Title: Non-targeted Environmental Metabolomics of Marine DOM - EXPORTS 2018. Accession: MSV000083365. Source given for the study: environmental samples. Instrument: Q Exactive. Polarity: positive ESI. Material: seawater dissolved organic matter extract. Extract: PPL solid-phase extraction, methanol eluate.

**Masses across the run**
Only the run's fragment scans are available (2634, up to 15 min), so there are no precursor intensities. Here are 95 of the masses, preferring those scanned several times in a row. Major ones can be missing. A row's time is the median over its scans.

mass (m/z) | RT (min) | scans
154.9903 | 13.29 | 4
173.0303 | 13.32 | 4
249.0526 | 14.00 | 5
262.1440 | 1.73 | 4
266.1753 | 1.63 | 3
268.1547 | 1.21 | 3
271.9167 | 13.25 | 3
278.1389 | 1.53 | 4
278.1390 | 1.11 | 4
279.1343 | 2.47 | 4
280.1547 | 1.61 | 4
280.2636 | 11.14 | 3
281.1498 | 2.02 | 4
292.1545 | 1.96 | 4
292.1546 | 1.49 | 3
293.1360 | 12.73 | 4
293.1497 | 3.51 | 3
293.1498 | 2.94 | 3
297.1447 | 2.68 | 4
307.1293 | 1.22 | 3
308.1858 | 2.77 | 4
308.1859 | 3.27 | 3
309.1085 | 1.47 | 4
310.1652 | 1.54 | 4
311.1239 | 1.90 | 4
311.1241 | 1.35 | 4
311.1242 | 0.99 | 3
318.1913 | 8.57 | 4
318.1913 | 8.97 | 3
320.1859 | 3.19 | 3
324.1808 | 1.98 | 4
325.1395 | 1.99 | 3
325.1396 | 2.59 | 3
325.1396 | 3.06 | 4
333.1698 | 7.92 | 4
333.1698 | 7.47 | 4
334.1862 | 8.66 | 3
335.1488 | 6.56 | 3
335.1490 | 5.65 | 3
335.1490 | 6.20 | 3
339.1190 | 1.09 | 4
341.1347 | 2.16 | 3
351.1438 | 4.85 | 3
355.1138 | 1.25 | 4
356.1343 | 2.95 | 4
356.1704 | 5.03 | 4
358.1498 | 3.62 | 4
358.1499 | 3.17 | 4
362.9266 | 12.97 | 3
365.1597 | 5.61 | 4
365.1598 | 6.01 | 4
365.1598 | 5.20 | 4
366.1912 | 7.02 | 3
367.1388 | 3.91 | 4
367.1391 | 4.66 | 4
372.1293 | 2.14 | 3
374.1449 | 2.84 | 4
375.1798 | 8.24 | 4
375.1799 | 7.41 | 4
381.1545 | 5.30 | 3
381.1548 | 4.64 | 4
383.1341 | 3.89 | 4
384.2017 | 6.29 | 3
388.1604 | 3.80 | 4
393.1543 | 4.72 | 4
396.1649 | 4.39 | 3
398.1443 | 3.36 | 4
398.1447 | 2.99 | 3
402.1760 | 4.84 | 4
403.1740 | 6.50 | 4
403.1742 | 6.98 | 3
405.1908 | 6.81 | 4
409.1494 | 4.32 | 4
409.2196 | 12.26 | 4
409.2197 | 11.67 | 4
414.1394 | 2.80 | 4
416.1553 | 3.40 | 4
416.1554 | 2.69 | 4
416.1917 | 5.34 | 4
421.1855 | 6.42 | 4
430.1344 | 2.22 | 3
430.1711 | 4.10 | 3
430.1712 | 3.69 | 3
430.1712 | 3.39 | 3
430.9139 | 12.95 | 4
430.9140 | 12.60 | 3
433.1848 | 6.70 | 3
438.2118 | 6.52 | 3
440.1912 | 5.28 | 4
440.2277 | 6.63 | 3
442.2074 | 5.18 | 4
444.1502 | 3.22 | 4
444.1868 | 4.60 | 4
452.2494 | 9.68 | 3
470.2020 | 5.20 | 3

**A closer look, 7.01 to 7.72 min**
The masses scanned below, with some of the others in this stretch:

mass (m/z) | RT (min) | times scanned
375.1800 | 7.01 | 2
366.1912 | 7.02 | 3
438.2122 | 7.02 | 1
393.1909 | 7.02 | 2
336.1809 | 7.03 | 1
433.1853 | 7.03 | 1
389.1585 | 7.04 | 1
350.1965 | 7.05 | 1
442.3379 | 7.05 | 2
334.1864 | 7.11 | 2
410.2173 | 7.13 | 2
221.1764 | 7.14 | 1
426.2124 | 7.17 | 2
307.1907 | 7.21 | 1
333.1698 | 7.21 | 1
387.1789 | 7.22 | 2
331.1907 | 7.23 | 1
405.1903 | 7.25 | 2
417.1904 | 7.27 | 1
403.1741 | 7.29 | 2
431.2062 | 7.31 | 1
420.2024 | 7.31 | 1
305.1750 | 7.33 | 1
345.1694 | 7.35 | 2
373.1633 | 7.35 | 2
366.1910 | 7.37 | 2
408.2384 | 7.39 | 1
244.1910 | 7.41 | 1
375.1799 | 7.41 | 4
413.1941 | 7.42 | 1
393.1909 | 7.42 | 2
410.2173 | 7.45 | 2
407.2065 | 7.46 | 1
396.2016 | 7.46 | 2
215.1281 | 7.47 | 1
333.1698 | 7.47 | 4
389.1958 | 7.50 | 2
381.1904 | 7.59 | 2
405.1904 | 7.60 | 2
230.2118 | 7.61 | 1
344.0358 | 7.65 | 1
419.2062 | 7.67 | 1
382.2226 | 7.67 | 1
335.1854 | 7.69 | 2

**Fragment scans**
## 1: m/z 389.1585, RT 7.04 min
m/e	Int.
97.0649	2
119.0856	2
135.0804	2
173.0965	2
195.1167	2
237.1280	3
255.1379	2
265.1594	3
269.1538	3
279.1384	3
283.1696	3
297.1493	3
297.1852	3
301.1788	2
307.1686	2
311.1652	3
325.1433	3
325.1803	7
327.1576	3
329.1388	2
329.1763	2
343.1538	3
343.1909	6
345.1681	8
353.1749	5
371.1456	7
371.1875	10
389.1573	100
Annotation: Best ion formula, uncertain: C19H26NaO7+.
Peak formulas, by exact mass:
- 97.0649 = C6H9O+
- 119.0856 = C9H11+
- 135.0804 = C9H11O+
- 173.0965 = C12H13O+
- 195.1167 = C15H15+
- 237.1280 = C17H17O+
- 255.1379 = C17H19O2+
- 269.1538 = C18H21O2+
- 297.1493 = C19H21O3+
- 327.1576 = C18H24NaO4+
- 329.1388 = C19H21O5+
- 345.1681 = C18H26NaO5+
- 371.1456 = C19H24NaO6+
- 389.1573 = precursor

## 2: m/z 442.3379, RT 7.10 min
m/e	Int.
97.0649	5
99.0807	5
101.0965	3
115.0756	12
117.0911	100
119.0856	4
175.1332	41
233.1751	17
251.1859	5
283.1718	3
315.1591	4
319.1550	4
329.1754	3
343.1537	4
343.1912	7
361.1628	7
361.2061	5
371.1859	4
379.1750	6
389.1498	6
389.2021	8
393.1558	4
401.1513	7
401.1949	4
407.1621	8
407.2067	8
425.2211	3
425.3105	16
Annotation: Likely PPG (7), CC(O)COC(C)COC(C)COC(C)COC(C)COC(C)COC(C)CO (C21H44O8, [M+NH4]+). Likely class: Organooxygen compounds.
Candidates for C21H44O8 [M+NH4]+, with the chance of each:
- PPG (7), CC(O)COC(C)COC(C)COC(C)COC(C)COC(C)COC(C)CO 0.71
- CC(O)COCC(C)OCC(C)OCC(C)OCC(C)OCC(C)OCC(C)O 0.04
- other 0.25
Peak formulas, by exact mass:
- 97.0649 = C6H9O+
- 99.0807 = C6H11O+
- 115.0756 = C6H11O2+
- 117.0911 = C6H13O2+
- 175.1332 = C9H19O3+
- 233.1751 = C12H25O4+
- 251.1859 = C12H27O5+
- 425.3105 = C21H45O8+

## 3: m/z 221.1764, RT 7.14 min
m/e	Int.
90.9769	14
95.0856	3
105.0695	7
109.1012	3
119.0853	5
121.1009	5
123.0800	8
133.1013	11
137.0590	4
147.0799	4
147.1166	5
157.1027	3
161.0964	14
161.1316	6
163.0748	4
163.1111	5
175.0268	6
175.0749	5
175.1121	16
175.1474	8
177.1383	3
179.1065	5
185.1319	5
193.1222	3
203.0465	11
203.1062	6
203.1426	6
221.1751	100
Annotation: By mass alone: 147.1166 C11H15+. Formula: undetermined. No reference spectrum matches.

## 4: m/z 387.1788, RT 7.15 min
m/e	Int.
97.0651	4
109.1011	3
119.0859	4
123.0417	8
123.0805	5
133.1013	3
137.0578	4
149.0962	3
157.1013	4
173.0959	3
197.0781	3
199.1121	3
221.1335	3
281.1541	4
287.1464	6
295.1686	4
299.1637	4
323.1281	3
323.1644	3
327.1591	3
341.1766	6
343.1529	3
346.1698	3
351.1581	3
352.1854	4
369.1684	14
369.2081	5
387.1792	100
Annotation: Losses from the precursor: H2O to 369.1684, 2 H2O to 351.1581. By mass alone: 157.1013 C12H13+, 149.0962 C10H13O+, 133.1013 C10H13+, 119.0859 C9H11+, 109.1011 C8H13+, 97.0651 C6H9O+. Formula: undetermined. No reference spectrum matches.

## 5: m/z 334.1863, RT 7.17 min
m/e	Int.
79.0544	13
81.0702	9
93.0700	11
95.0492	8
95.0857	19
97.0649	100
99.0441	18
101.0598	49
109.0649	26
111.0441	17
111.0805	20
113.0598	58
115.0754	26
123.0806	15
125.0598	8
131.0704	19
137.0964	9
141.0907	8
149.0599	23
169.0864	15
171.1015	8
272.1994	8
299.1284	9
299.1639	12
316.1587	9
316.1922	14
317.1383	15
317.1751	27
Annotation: Best ion formula, uncertain: C15H28NO7+.
Peak formulas, by exact mass:
- 79.0544 = C6H7+
- 81.0702 = C6H9+
- 93.0700 = C7H9+
- 95.0492 = C6H7O+
- 95.0857 = C7H11+
- 97.0649 = C6H9O+
- 99.0441 = C5H7O2+
- 101.0598 = C5H9O2+
- 109.0649 = C7H9O+
- 111.0441 = C6H7O2+
- 111.0805 = C7H11O+
- 113.0598 = C6H9O2+
- 115.0754 = C6H11O2+
- 125.0598 = C7H9O2+
- 131.0704 = C6H11O3+
- 137.0964 = C9H13O+
- 141.0907 = C8H13O2+
- 149.0599 = C9H9O2+
- 169.0864 = C9H13O3+
- 171.1015 = C9H15O3+

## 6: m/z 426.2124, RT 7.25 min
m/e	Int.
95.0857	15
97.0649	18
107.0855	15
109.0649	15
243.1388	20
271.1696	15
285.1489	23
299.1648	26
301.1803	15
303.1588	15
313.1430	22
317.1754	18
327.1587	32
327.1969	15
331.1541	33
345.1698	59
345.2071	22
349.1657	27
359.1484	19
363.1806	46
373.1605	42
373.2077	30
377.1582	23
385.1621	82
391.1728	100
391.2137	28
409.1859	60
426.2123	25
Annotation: Ion C21H32NO8+, likely [M+NH4]+ of C21H28O8; structure open.
Peak formulas, by exact mass:
- 95.0857 = C7H11+
- 97.0649 = C6H9O+
- 107.0855 = C8H11+
- 109.0649 = C7H9O+
- 243.1388 = C16H19O2+
- 271.1696 = C18H23O2+
- 285.1489 = C18H21O3+
- 299.1648 = C19H23O3+
- 301.1803 = C19H25O3+
- 303.1588 = C18H23O4+
- 313.1430 = C19H21O4+
- 317.1754 = C19H25O4+
- 327.1587 = C20H23O4+
- 331.1541 = C19H23O5+
- 345.1698 = C20H25O5+
- 349.1657 = C19H25O6+
- 359.1484 = C20H23O6+
- 363.1806 = C20H27O6+
- 409.1859 = C21H29O8+
- 426.2123 = precursor

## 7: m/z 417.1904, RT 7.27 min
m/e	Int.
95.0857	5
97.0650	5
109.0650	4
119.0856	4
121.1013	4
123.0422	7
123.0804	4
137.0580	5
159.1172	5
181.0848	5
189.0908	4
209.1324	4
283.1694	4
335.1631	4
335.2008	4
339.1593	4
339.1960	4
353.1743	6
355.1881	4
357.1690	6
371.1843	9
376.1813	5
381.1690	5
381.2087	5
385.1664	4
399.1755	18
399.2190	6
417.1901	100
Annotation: Composition C23H29O7+; not identified further.
Peak formulas, by exact mass:
- 95.0857 = C7H11+
- 97.0650 = C6H9O+
- 109.0650 = C7H9O+
- 119.0856 = C9H11+
- 121.1013 = C9H13+
- 159.1172 = C12H15+
- 189.0908 = C12H13O2+
- 209.1324 = C16H17+
- 283.1694 = C19H23O2+
- 339.1593 = C21H23O4+
- 339.1960 = C22H27O3+
- 353.1743 = C22H25O4+
- 357.1690 = C21H25O5+
- 381.1690 = C23H25O5+
- 417.1901 = precursor

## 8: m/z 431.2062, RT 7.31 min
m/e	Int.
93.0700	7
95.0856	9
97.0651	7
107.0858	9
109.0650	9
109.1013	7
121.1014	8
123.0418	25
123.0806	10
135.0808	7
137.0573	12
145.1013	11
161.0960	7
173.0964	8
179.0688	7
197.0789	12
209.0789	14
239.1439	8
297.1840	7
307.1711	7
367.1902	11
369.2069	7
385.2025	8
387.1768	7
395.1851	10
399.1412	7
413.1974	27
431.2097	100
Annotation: Losses from the precursor: 2 H2O to 395.1851, CH2O2 + H2O to 367.1902. By mass alone: 145.1013 C11H13+, 135.0808 C9H11O+, 121.1014 C9H13+, 109.1013 C8H13+, 109.0650 C7H9O+, 107.0858 C8H11+, 97.0651 C6H9O+, 95.0856 C7H11+, 93.0700 C7H9+. Formula: undetermined. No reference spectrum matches.

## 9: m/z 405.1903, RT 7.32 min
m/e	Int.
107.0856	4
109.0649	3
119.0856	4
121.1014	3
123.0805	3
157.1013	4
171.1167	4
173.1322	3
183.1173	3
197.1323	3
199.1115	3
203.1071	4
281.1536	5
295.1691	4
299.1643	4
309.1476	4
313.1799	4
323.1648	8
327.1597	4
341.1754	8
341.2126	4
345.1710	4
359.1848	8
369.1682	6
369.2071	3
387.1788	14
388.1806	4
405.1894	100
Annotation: Ion C22H29O7+, likely [M+H]+ of C22H28O7; structure open.
Peak formulas, by exact mass:
- 107.0856 = C8H11+
- 109.0649 = C7H9O+
- 119.0856 = C9H11+
- 121.1014 = C9H13+
- 157.1013 = C12H13+
- 171.1167 = C13H15+
- 173.1322 = C13H17+
- 183.1173 = C14H15+
- 197.1323 = C15H17+
- 199.1115 = C14H15O+
- 203.1071 = C13H15O2+
- 281.1536 = C19H21O2+
- 295.1691 = C20H23O2+
- 299.1643 = C19H23O3+
- 313.1799 = C20H25O3+
- 323.1648 = C21H23O3+
- 327.1597 = C20H23O4+
- 341.1754 = C21H25O4+
- 345.1710 = C20H25O5+
- 359.1848 = C21H27O5+
- 405.1894 = precursor

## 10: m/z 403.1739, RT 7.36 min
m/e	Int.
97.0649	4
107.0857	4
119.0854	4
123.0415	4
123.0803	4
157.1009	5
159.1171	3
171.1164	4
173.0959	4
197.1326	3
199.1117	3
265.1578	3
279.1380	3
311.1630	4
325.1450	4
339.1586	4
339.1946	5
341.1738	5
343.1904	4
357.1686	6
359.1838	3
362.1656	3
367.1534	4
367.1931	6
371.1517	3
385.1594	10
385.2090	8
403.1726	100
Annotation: Best ion formula, uncertain: C20H28NaO7+. A better scan would help confirm this.
Peak formulas, by exact mass:
- 97.0649 = C6H9O+
- 107.0857 = C8H11+
- 119.0854 = C9H11+
- 123.0415 = C5H8NaO2+
- 157.1009 = C12H13+
- 159.1171 = C12H15+
- 171.1164 = C13H15+
- 173.0959 = C12H13O+
- 197.1326 = C15H17+
- 199.1117 = C14H15O+
- 279.1380 = C19H19O2+
- 311.1630 = C18H24NaO3+
- 357.1686 = C19H26NaO5+
- 359.1838 = C19H28NaO5+
- 403.1726 = precursor

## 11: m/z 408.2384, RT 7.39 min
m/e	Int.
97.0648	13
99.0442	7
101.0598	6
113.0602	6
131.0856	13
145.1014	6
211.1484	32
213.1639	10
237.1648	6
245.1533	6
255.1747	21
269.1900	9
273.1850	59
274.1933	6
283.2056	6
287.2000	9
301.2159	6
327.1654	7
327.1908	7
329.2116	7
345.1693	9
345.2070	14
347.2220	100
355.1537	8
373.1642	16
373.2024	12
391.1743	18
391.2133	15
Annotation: Ion C22H34NO6+, likely [M+NH4]+ of C22H30O6; structure open.
Peak formulas, by exact mass:
- 97.0648 = C6H9O+
- 99.0442 = C5H7O2+
- 101.0598 = C5H9O2+
- 113.0602 = C6H9O2+
- 131.0856 = C10H11+
- 145.1014 = C11H13+
- 211.1484 = C16H19+
- 213.1639 = C16H21+
- 245.1533 = C16H21O2+
- 255.1747 = C18H23O+
- 269.1900 = C19H25O+
- 273.1850 = C18H25O2+
- 283.2056 = C20H27O+
- 287.2000 = C19H27O2+
- 301.2159 = C20H29O2+
- 329.2116 = C21H29O3+
- 345.1693 = C20H25O5+
- 345.2070 = C21H29O4+
- 347.2220 = C21H31O4+
- 373.2024 = C22H29O5+

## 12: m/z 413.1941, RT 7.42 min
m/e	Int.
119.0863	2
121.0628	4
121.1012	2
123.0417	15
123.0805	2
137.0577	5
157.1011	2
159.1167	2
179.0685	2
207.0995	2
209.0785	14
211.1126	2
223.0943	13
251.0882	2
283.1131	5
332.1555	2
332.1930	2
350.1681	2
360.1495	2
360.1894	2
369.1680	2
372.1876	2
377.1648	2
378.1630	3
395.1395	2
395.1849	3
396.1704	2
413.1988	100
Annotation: Appears at about the same time as scan 11, and together they fit one molecule, C22H30O6, as [M+NH4]+ there and [M+Na]+ here. Without that clue: Losses from the precursor: H2O to 395.1849. By mass alone: 159.1167 C12H15+, 157.1011 C12H13+, 121.1012 C9H13+. Formula: undetermined. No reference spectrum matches.

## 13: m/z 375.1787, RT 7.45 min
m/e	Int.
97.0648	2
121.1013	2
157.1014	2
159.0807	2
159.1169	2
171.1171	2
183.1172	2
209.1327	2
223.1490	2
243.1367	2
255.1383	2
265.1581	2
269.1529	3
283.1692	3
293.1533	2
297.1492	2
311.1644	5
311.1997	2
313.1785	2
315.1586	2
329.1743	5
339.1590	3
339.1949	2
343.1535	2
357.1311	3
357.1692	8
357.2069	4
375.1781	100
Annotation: Losses from the precursor: H2O to 357.1692, CH4O to 343.1535, 2 H2O to 339.1590, CH2O2 to 329.1743. By mass alone: 171.1171 C13H15+, 159.1169 C12H15+, 157.1014 C12H13+, 121.1013 C9H13+, 97.0648 C6H9O+. Formula: undetermined. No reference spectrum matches.

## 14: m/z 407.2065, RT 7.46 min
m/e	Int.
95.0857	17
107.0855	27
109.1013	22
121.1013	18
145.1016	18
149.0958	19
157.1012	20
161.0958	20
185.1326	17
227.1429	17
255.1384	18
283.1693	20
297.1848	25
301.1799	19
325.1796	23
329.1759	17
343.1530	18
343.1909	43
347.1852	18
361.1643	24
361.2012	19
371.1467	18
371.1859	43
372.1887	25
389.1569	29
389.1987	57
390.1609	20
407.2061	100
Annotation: Ion C22H31O7+, likely [M+H]+ of C22H30O7; structure open.
Peak formulas, by exact mass:
- 95.0857 = C7H11+
- 107.0855 = C8H11+
- 109.1013 = C8H13+
- 121.1013 = C9H13+
- 145.1016 = C11H13+
- 149.0958 = C10H13O+
- 157.1012 = C12H13+
- 161.0958 = C11H13O+
- 185.1326 = C14H17+
- 227.1429 = C16H19O+
- 255.1384 = C17H19O2+
- 283.1693 = C19H23O2+
- 297.1848 = C20H25O2+
- 301.1799 = C19H25O3+
- 325.1796 = C21H25O3+
- 329.1759 = C20H25O4+
- 343.1909 = C21H27O4+
- 347.1852 = C20H27O5+
- 361.1643 = C20H25O6+
- 361.2012 = C21H29O5+
- 371.1859 = C22H27O5+
- 407.2061 = precursor

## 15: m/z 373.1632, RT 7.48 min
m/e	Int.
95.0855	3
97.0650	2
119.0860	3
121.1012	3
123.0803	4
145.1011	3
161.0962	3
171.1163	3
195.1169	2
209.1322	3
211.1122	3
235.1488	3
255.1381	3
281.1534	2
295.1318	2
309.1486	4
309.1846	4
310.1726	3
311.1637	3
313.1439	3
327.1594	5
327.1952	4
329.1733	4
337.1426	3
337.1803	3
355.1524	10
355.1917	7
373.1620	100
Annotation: Best ion formula, uncertain: C19H26NaO6+. Another ion of the same compound would help confirm this.
Peak formulas, by exact mass:
- 95.0855 = C7H11+
- 97.0650 = C6H9O+
- 119.0860 = C9H11+
- 121.1012 = C9H13+
- 145.1011 = C11H13+
- 161.0962 = C11H13O+
- 171.1163 = C13H15+
- 195.1169 = C15H15+
- 209.1322 = C16H17+
- 211.1122 = C15H15O+
- 235.1488 = C18H19+
- 255.1381 = C17H19O2+
- 281.1534 = C19H21O2+
- 313.1439 = C19H21O4+
- 329.1733 = C18H26NaO4+
- 355.1524 = C19H24NaO5+
- 373.1620 = precursor

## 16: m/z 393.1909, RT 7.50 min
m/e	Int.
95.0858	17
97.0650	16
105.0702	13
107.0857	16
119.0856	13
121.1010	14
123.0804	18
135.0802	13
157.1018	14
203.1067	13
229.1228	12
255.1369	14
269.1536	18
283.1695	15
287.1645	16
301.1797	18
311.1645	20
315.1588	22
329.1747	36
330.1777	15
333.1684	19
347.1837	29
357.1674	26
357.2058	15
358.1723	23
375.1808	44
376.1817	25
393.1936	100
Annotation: Losses from the precursor: H2O to 375.1808, CH2O2 + H2O to 329.1747. By mass alone: 157.1018 C12H13+, 135.0802 C9H11O+, 121.1010 C9H13+, 119.0856 C9H11+, 107.0857 C8H11+, 105.0702 C8H9+, 97.0650 C6H9O+, 95.0858 C7H11+. Formula: undetermined. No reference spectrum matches.

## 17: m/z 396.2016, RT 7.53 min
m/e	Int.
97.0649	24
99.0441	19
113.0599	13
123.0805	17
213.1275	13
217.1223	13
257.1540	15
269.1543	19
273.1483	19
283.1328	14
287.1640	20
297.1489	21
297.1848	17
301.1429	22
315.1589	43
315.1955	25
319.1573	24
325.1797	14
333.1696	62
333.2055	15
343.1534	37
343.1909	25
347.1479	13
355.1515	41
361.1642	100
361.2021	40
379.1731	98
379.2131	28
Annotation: Ion C20H30NO7+, likely [M+NH4]+ of C20H26O7; structure open.
Peak formulas, by exact mass:
- 97.0649 = C6H9O+
- 99.0441 = C5H7O2+
- 113.0599 = C6H9O2+
- 213.1275 = C15H17O+
- 217.1223 = C14H17O2+
- 257.1540 = C17H21O2+
- 269.1543 = C18H21O2+
- 273.1483 = C17H21O3+
- 283.1328 = C18H19O3+
- 287.1640 = C18H23O3+
- 297.1489 = C19H21O3+
- 301.1429 = C18H21O4+
- 315.1589 = C19H23O4+
- 333.1696 = C19H25O5+
- 343.1534 = C20H23O5+
- 361.1642 = C20H25O6+

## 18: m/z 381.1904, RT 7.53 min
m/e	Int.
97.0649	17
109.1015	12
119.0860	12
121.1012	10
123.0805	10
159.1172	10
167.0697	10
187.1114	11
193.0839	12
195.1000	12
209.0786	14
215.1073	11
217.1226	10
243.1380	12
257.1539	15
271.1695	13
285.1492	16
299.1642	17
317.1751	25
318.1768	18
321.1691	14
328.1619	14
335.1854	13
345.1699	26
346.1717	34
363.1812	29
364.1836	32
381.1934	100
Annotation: Best ion formula, uncertain: C20H29O7+.
Peak formulas, by exact mass:
- 97.0649 = C6H9O+
- 109.1015 = C8H13+
- 119.0860 = C9H11+
- 121.1012 = C9H13+
- 159.1172 = C12H15+
- 167.0697 = C9H11O3+
- 187.1114 = C13H15O+
- 215.1073 = C14H15O2+
- 217.1226 = C14H17O2+
- 243.1380 = C16H19O2+
- 257.1539 = C17H21O2+
- 271.1695 = C18H23O2+
- 285.1492 = C18H21O3+
- 299.1642 = C19H23O3+
- 317.1751 = C19H25O4+
- 321.1691 = C18H25O5+
- 335.1854 = C19H27O5+
- 345.1699 = C20H25O5+
- 363.1812 = C20H27O6+
- 381.1934 = precursor

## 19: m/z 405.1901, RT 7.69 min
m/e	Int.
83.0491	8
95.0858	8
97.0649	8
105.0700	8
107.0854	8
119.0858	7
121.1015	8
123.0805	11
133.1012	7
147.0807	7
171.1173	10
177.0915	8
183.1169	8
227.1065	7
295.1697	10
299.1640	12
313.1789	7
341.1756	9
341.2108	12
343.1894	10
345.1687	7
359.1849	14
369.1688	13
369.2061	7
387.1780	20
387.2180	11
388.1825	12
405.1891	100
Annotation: Ion C22H29O7+, likely [M+H]+ of C22H28O7; structure open.
Peak formulas, by exact mass:
- 83.0491 = C5H7O+
- 95.0858 = C7H11+
- 97.0649 = C6H9O+
- 105.0700 = C8H9+
- 107.0854 = C8H11+
- 119.0858 = C9H11+
- 121.1015 = C9H13+
- 133.1012 = C10H13+
- 147.0807 = C10H11O+
- 171.1173 = C13H15+
- 177.0915 = C11H13O2+
- 183.1169 = C14H15+
- 227.1065 = C15H15O2+
- 295.1697 = C20H23O2+
- 299.1640 = C19H23O3+
- 341.1756 = C21H25O4+
- 359.1849 = C21H27O5+
- 405.1891 = precursor

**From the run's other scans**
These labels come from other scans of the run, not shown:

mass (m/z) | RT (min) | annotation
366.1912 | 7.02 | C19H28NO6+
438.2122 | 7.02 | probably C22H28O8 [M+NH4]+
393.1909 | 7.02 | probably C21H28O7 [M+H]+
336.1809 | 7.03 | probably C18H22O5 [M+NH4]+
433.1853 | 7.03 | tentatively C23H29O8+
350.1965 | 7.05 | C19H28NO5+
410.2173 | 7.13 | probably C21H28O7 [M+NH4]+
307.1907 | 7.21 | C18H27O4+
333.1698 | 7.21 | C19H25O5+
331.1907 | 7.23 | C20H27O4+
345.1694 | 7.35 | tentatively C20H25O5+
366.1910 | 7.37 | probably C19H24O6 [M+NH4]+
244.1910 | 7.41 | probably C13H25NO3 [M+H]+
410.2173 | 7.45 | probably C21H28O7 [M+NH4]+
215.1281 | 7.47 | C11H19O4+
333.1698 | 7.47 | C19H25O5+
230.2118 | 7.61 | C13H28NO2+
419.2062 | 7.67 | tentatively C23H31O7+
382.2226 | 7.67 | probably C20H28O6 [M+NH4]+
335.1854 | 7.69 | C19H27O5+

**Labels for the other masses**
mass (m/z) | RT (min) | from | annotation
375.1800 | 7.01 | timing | probably [M+H-H2O]+ of the molecule that gives 393.1909 (C21H28O7)
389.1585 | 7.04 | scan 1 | tentatively C19H26NaO7+
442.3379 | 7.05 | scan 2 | likely PPG (7), C21H44O8 [M+NH4]+, usually a lab contaminant
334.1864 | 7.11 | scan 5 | tentatively C15H28NO7+
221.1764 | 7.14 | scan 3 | no label
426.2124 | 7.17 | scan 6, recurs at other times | probably C21H28O8 [M+NH4]+ (perhaps background, or a peak's tail)
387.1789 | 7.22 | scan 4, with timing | probably [M+H-H2O]+ of the molecule that gives 405.1903 (C22H28O7)
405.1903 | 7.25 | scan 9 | probably C22H28O7 [M+H]+
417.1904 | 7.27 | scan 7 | C23H29O7+
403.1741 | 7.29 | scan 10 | tentatively C20H28NaO7+
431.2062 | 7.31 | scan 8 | no label
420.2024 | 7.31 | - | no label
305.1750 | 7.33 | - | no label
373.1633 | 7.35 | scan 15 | tentatively C19H26NaO6+
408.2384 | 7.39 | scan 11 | probably C22H30O6 [M+NH4]+
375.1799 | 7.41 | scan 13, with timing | probably [M+H-H2O]+ of the molecule that gives 410.2173 (C21H28O7)
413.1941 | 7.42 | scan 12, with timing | probably [M+Na]+ of the molecule that gives 408.2384 (C22H30O6)
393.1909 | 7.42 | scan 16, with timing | probably [M+H]+ of the molecule that gives 410.2173 (C21H28O7)
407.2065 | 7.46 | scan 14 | probably C22H30O7 [M+H]+
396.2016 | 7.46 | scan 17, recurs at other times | probably C20H26O7 [M+NH4]+ (perhaps background, or a peak's tail)
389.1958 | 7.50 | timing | probably [M+H-H2O]+ of the molecule that gives 407.2065 (C22H30O7)
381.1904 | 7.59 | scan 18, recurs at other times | tentatively C20H29O7+ (perhaps background, or a peak's tail)
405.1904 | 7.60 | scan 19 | probably C22H28O7 [M+H]+
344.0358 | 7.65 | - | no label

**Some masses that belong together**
- At 7.02 min, 2 masses probably come from one molecule, C21H28O7: 393.1909 [M+H]+ and 375.1800 [M+H-H2O]+.
- At 7.25 min, 2 masses probably come from one molecule, C22H28O7: 405.1903 [M+H]+ and 387.1789 [M+H-H2O]+.
- At 7.39 min, 2 masses probably come from one molecule, C22H30O6: 408.2384 [M+NH4]+ and 413.1941 [M+Na]+.
- At 7.45 min, 3 masses probably come from one molecule, C21H28O7: 410.2173 [M+NH4]+, 393.1909 [M+H]+ and 375.1799 [M+H-H2O]+.
- At 7.46 min, 2 masses probably come from one molecule, C22H30O7: 407.2065 [M+H]+ and 389.1958 [M+H-H2O]+.